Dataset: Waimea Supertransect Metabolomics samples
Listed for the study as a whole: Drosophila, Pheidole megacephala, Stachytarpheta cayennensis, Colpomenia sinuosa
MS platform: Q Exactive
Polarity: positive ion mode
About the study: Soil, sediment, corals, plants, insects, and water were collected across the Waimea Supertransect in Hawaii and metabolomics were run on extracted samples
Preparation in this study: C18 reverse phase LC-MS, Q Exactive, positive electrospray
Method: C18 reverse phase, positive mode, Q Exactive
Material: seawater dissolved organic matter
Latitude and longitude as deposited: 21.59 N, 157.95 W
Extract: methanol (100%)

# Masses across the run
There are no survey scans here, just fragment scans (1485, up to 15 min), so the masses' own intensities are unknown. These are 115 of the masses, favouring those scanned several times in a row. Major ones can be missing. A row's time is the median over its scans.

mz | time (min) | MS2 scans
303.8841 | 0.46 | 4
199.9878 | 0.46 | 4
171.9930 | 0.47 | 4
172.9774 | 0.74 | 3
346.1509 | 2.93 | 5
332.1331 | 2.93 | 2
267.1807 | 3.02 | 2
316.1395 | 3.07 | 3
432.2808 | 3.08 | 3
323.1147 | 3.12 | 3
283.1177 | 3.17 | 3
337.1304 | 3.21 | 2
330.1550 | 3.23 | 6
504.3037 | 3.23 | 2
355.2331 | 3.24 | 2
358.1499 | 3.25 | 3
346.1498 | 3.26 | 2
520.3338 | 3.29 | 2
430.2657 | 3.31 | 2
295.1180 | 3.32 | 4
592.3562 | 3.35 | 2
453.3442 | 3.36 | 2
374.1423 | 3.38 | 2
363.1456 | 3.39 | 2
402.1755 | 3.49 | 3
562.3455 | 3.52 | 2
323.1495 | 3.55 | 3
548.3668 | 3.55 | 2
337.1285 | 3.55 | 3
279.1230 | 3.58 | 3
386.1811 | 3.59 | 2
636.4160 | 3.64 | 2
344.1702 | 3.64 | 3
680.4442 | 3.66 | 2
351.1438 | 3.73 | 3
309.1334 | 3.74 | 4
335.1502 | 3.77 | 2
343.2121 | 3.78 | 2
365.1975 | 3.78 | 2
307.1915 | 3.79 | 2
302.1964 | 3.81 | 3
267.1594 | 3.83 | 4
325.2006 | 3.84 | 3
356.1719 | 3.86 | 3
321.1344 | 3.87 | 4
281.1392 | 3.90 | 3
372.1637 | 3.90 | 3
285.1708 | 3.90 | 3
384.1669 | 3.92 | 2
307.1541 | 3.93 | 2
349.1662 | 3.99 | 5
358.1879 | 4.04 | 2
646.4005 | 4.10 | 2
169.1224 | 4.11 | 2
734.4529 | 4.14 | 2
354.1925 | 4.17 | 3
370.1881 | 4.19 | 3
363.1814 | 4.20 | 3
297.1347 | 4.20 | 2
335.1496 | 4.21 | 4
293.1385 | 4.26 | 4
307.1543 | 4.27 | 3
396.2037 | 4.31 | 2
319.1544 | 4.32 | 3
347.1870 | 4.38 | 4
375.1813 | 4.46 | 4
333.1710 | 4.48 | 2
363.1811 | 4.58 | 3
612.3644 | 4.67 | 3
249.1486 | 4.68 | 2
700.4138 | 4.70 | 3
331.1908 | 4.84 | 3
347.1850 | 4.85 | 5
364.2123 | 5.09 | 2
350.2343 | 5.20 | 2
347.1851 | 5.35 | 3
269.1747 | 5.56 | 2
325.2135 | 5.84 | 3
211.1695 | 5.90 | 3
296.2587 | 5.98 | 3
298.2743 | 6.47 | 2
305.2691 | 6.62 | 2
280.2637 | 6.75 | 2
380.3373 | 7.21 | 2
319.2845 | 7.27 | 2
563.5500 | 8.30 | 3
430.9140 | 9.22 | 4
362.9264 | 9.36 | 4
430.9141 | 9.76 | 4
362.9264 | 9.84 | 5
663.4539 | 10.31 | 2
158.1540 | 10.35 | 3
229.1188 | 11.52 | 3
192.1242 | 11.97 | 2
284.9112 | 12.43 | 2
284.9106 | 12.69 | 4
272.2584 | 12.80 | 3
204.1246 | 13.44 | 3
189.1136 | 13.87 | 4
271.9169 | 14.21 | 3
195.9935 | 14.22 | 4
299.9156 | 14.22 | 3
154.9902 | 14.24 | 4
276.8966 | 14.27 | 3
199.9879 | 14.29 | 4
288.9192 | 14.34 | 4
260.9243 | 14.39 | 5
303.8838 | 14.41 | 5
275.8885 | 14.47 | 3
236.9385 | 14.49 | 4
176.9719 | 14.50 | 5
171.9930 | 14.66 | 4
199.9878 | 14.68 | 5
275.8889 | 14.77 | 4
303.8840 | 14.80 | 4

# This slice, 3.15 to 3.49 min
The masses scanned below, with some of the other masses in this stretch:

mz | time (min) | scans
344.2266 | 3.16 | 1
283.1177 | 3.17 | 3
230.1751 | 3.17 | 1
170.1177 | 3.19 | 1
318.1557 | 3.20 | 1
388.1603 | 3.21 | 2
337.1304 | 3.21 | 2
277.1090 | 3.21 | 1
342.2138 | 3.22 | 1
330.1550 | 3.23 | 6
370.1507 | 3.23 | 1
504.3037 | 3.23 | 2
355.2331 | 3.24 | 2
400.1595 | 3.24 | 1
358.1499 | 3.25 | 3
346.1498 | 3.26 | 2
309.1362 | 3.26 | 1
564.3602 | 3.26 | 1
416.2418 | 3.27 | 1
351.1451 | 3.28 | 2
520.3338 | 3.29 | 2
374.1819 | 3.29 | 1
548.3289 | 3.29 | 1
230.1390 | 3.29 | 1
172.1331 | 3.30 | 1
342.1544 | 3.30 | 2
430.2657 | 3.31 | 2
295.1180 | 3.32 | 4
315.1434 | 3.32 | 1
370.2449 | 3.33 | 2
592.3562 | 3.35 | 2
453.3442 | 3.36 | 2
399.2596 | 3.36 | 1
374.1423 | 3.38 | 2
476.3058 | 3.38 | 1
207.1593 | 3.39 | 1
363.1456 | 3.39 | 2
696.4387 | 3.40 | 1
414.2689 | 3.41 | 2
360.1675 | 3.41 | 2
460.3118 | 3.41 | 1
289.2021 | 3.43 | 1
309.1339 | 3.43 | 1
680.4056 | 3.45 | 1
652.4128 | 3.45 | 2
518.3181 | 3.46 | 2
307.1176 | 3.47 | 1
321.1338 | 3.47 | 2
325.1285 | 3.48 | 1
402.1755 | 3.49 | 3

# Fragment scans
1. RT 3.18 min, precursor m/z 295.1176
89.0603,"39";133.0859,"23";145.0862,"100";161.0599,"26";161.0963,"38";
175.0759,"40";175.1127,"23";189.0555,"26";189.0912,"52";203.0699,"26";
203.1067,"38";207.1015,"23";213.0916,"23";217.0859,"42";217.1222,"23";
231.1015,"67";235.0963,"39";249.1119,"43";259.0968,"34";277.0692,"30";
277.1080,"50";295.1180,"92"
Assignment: Ion formula C15H19O6+; adduct and structure open.

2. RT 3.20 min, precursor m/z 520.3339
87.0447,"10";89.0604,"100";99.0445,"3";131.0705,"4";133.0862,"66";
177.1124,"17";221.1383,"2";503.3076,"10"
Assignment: Putatively undecaethylene glycol (C22H46O12, [M+NH4]+): OCCOCCOCCOCCOCCOCCOCCOCCOCCOCCOCCO Regioisomers cannot be ruled out by MS2.

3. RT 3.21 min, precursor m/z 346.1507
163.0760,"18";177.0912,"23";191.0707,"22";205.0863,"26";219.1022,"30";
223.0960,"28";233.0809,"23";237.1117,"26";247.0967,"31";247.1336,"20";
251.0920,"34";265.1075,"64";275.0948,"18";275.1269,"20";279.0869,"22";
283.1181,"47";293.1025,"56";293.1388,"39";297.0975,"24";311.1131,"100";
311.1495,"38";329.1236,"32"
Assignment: C15H24NO8+; most likely C15H20O8 as [M+NH4]+. No structure assigned.

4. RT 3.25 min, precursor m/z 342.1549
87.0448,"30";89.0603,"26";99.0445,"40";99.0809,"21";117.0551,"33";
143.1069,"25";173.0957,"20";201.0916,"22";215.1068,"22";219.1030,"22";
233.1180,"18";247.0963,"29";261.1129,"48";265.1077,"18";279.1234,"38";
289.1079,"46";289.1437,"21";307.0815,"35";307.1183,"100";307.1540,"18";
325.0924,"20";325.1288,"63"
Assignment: C16H24NO7+; most likely C16H20O7 as [M+NH4]+. No structure assigned.

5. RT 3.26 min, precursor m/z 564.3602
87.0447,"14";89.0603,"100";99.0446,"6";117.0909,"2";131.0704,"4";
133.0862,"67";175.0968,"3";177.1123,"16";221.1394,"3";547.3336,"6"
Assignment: [M+NH4]+, C24H50O13, OCCOCCOCCOCCOCCOCCOCCOCCOCCOCCOCCOCCO, dodecaethylene glycol [level 2] Isomers are not excluded.

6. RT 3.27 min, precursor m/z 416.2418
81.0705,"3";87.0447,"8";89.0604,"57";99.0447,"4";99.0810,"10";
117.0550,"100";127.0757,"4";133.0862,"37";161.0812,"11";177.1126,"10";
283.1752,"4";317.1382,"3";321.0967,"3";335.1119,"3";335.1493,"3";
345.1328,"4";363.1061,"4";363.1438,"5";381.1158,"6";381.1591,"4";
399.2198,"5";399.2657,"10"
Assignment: By mass alone: 117.0550 C5H9O3+, 99.0810 C6H11O+, 89.0604 C4H9O2+, 87.0447 C4H7O2+. Tentative formulas, best first: C24H34NO5+, score 0.20. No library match.

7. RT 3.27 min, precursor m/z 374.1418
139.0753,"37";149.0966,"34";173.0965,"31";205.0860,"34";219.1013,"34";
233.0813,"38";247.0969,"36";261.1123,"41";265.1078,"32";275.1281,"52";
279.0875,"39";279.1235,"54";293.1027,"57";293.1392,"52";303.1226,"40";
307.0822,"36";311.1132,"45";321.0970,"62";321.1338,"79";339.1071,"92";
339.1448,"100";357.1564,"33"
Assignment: Neutral losses: H2O + NH3 to 339.1071. Ion formula C14H25NNaO9+; adduct and structure open. Another ion of the same compound would help confirm this.

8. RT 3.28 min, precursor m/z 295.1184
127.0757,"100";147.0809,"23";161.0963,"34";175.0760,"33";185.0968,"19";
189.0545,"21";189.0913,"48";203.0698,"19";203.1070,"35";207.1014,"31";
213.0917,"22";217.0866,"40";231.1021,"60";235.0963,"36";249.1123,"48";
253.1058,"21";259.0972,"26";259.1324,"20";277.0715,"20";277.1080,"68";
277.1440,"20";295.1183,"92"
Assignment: Ion formula C15H19O6+; adduct and structure open.

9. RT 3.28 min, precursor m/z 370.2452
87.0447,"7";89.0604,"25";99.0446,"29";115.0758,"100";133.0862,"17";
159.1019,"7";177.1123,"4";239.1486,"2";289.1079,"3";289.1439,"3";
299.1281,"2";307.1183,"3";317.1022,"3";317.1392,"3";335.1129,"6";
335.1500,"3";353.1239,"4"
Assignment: C16H36NO8+; most likely C16H32O8 as [M+NH4]+. No structure assigned.

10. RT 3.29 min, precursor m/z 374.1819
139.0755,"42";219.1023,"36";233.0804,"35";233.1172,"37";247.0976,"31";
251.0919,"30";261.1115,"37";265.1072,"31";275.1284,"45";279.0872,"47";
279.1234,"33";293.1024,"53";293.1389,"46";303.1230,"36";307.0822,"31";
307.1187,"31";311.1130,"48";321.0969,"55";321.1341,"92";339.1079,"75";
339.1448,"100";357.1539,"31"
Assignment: Assigned product ions: 339.1448 C17H23O7+, 321.1341 C17H21O6+, 293.1024 C15H17O6+. C17H28NO8+; most likely C17H24O8 as [M+NH4]+. No structure assigned.

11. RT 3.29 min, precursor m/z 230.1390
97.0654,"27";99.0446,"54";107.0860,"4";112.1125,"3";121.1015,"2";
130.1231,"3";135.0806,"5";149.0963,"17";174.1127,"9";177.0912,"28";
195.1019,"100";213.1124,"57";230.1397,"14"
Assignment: Peaks explained: 213.1124 C11H17O4+, 195.1019 C11H15O3+. Ion formula C11H20NO4+; adduct and structure open.

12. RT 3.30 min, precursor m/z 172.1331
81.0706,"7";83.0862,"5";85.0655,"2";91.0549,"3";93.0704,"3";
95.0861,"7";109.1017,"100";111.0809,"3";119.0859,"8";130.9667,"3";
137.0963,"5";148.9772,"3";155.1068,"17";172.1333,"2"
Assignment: C9H18NO2+; most likely C9H14O2 as [M+NH4]+. No structure assigned.

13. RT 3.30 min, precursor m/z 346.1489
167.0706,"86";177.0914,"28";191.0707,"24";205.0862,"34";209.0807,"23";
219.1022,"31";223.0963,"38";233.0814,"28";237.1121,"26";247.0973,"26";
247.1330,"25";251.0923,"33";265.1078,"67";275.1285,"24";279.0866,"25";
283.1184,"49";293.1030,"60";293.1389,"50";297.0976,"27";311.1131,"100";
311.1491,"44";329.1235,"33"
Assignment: C15H24NO8+; most likely C15H20O8 as [M+NH4]+. No structure assigned.

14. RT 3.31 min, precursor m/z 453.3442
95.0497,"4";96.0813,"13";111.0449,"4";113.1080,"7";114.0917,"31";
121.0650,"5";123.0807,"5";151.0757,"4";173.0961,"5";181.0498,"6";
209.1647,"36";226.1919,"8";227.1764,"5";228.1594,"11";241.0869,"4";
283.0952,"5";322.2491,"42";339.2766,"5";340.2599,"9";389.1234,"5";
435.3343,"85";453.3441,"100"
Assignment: Assigned ions: 435.3343 C24H43N4O3+, 322.2491 C18H32N3O2+. Ion formula C24H45N4O4+; adduct and structure open. Class: Lactams.

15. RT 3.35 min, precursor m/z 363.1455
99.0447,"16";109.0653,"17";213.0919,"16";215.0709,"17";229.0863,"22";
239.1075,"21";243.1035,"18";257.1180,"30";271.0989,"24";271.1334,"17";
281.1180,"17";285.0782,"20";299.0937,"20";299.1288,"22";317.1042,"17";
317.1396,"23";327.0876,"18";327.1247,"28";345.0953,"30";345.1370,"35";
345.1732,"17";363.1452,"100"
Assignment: Neutral losses: H2O to 345.1370, 2 H2O to 327.1247, C2H6O to 317.1042. Fragment formulas: 327.1247 C19H19O5+, 317.1396 C18H21O5+, 299.1288 C18H19O4+, 271.0989 C16H15O4+, 257.1180 C16H17O3+, 229.0863 C14H13O3+. Tentative composition C19H23O7+.

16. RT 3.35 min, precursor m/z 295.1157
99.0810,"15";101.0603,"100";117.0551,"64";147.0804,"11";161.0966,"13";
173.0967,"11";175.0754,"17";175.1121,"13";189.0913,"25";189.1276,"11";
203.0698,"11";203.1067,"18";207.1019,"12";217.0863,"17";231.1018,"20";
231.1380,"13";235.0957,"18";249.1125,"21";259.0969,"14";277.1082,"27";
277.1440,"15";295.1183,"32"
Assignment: Neutral losses: C2H4O2 to 235.0957. Tentative composition C13H20NaO6+. Another ion of the same compound would help confirm this.

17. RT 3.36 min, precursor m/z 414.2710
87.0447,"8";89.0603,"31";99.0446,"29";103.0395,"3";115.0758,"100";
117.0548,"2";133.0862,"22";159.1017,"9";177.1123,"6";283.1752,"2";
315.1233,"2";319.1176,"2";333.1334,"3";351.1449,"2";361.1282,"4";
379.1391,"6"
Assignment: C18H40NO9+; most likely C18H36O9 as [M+NH4]+. No structure assigned.
Ranked candidates for C18H36O9 [M+NH4]+: C=COCCOCCOCCOCCOCCOCCOCCOCCO: 0.27; something else: 0.73

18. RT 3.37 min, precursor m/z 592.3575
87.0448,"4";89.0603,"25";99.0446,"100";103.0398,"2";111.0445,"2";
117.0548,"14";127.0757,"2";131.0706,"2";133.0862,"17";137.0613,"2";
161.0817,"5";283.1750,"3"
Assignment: C25H54NO14+; most likely C25H50O14 as [M+NH4]+. No structure assigned.
Ranked candidates for C25H50O14 [M+NH4]+: O=C(O)CCOCCOCCOCCOCCOCCOCCOCCOCCOCCOCCOCCO: 0.09; COC(=O)COCCOCCOCCOCCOCCOCCOCCOCCOCCOCCOCCO: 0.04; O=C(CCOCCOCCOCCOCCOCCOCCO)OCCOCCOCCOCCOCCO (in silico): 0.03; something else: 0.84

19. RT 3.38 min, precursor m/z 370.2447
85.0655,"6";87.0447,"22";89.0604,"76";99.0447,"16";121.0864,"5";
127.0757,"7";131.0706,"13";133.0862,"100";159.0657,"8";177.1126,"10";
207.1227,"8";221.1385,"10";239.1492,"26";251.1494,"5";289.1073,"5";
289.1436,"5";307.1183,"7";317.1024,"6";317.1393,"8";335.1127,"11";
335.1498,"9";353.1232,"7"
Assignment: C16H36NO8+; most likely C16H32O8 as [M+NH4]+. No structure assigned.

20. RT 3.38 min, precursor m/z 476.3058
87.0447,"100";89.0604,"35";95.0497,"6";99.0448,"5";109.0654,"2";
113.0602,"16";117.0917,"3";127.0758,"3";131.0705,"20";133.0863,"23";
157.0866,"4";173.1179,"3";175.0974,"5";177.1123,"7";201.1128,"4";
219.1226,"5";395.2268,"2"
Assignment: Assigned ions: 133.0863 C6H13O3+, 131.0705 C6H11O3+, 89.0604 C4H9O2+, 87.0447 C4H7O2+. [M+NH4]+ of C20H42O11, probably decaethylene glycol, OCCOCCOCCOCCOCCOCCOCCOCCOCCOCCO.
Ranked candidates for C20H42O11 [M+NH4]+: decaethylene glycol, OCCOCCOCCOCCOCCOCCOCCOCCOCCOCCO: 0.72; COC(COCCOCCOCCOCCOCCOCCOCCOCCO)OC: 0.03; something else: 0.25

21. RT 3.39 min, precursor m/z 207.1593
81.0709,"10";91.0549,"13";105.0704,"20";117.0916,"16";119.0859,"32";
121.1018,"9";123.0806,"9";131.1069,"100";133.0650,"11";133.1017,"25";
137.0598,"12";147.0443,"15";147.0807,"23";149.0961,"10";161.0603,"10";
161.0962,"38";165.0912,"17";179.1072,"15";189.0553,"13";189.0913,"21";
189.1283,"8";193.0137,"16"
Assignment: C10H23O4+; most likely C10H22O4 as [M+H]+. No structure assigned.

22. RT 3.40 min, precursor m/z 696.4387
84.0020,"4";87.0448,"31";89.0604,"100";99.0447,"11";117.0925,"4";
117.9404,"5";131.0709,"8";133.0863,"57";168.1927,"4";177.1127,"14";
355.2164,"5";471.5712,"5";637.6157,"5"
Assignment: Fragment formulas: 133.0863 C6H13O3+, 89.0604 C4H9O2+. [M+NH4]+ of C30H62O16, probably HO-PEG15-OH, OCCOCCOCCOCCOCCOCCOCCOCCOCCOCCOCCOCCOCCOCCOCCO.
Ranked candidates for C30H62O16 [M+NH4]+: HO-PEG15-OH, OCCOCCOCCOCCOCCOCCOCCOCCOCCOCCOCCOCCOCCOCCOCCO: 0.88; something else: 0.12

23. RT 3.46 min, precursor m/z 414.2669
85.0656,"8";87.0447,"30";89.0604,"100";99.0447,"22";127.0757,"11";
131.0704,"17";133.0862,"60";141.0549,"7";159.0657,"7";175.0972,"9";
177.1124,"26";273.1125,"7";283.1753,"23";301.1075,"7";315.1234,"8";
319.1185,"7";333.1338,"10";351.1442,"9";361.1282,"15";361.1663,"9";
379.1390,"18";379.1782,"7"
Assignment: By mass alone: 99.0447 C5H7O2+, 89.0604 C4H9O2+, 87.0447 C4H7O2+, 85.0656 C5H9O+. No formula scored well. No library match.

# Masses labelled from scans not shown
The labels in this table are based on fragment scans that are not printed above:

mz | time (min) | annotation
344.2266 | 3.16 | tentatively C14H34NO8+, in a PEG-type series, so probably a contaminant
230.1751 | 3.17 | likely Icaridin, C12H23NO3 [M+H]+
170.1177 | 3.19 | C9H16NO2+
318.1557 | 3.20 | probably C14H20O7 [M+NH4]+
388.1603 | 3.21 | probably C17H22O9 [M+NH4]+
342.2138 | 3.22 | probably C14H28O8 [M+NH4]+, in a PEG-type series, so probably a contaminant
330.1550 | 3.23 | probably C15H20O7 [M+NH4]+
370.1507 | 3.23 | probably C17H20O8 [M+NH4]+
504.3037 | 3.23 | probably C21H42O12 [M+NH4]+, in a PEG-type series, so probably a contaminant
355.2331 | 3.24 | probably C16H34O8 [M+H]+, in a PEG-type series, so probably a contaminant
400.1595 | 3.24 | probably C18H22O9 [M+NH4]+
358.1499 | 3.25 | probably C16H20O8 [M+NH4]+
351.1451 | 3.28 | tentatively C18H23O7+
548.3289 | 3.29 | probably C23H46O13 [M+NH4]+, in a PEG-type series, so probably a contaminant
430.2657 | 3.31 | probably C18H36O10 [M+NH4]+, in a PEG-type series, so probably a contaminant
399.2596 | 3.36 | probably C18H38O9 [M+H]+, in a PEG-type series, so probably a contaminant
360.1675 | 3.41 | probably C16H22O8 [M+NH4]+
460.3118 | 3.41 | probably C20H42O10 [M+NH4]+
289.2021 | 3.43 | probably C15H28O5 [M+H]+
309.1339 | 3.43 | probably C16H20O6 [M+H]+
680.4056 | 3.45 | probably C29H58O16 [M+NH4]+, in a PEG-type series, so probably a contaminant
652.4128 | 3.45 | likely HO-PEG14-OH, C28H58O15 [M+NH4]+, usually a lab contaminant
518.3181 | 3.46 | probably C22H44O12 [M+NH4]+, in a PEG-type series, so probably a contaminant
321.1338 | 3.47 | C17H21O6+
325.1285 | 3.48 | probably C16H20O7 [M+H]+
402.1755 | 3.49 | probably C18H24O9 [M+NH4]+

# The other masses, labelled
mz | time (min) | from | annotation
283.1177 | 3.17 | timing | probably [M+H-H2O]+ of the molecule that gives 318.1557 (C14H20O7)
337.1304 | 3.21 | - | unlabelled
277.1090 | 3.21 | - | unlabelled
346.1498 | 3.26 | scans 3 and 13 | probably C15H20O8 [M+NH4]+
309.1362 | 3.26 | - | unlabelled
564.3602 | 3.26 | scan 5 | putatively dodecaethylene glycol, C24H50O13 [M+NH4]+, usually a lab contaminant
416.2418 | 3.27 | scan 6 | unlabelled
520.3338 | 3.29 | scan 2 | putatively undecaethylene glycol, C22H46O12 [M+NH4]+, usually a lab contaminant
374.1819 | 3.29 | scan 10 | probably C17H24O8 [M+NH4]+
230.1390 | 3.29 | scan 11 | C11H20NO4+
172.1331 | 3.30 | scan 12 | probably C9H14O2 [M+NH4]+
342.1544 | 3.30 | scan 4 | probably C16H20O7 [M+NH4]+
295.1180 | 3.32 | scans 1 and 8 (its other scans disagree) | C15H19O6+
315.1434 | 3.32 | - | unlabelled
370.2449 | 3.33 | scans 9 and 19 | probably C16H32O8 [M+NH4]+
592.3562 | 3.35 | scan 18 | probably C25H50O14 [M+NH4]+, in a PEG-type series, so probably a contaminant
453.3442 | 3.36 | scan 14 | C24H45N4O4+
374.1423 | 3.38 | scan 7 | probably C14H25NNaO9+
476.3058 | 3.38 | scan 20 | likely decaethylene glycol, C20H42O11 [M+NH4]+, usually a lab contaminant
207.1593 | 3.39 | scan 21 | probably C10H22O4 [M+H]+
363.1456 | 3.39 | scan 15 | tentatively C19H23O7+
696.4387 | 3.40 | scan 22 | likely HO-PEG15-OH, C30H62O16 [M+NH4]+, usually a lab contaminant
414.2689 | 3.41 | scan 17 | probably C18H36O9 [M+NH4]+
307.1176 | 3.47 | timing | probably [M+H-H2O]+ of the molecule that gives 325.1285 (C16H20O7)

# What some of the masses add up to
- At 3.20 min, 2 masses probably come from one molecule, C14H20O7: 318.1557 [M+NH4]+ and 283.1177 [M+H-H2O]+.
- At 3.48 min, 2 masses probably come from one molecule, C16H20O7: 325.1285 [M+H]+ and 307.1176 [M+H-H2O]+.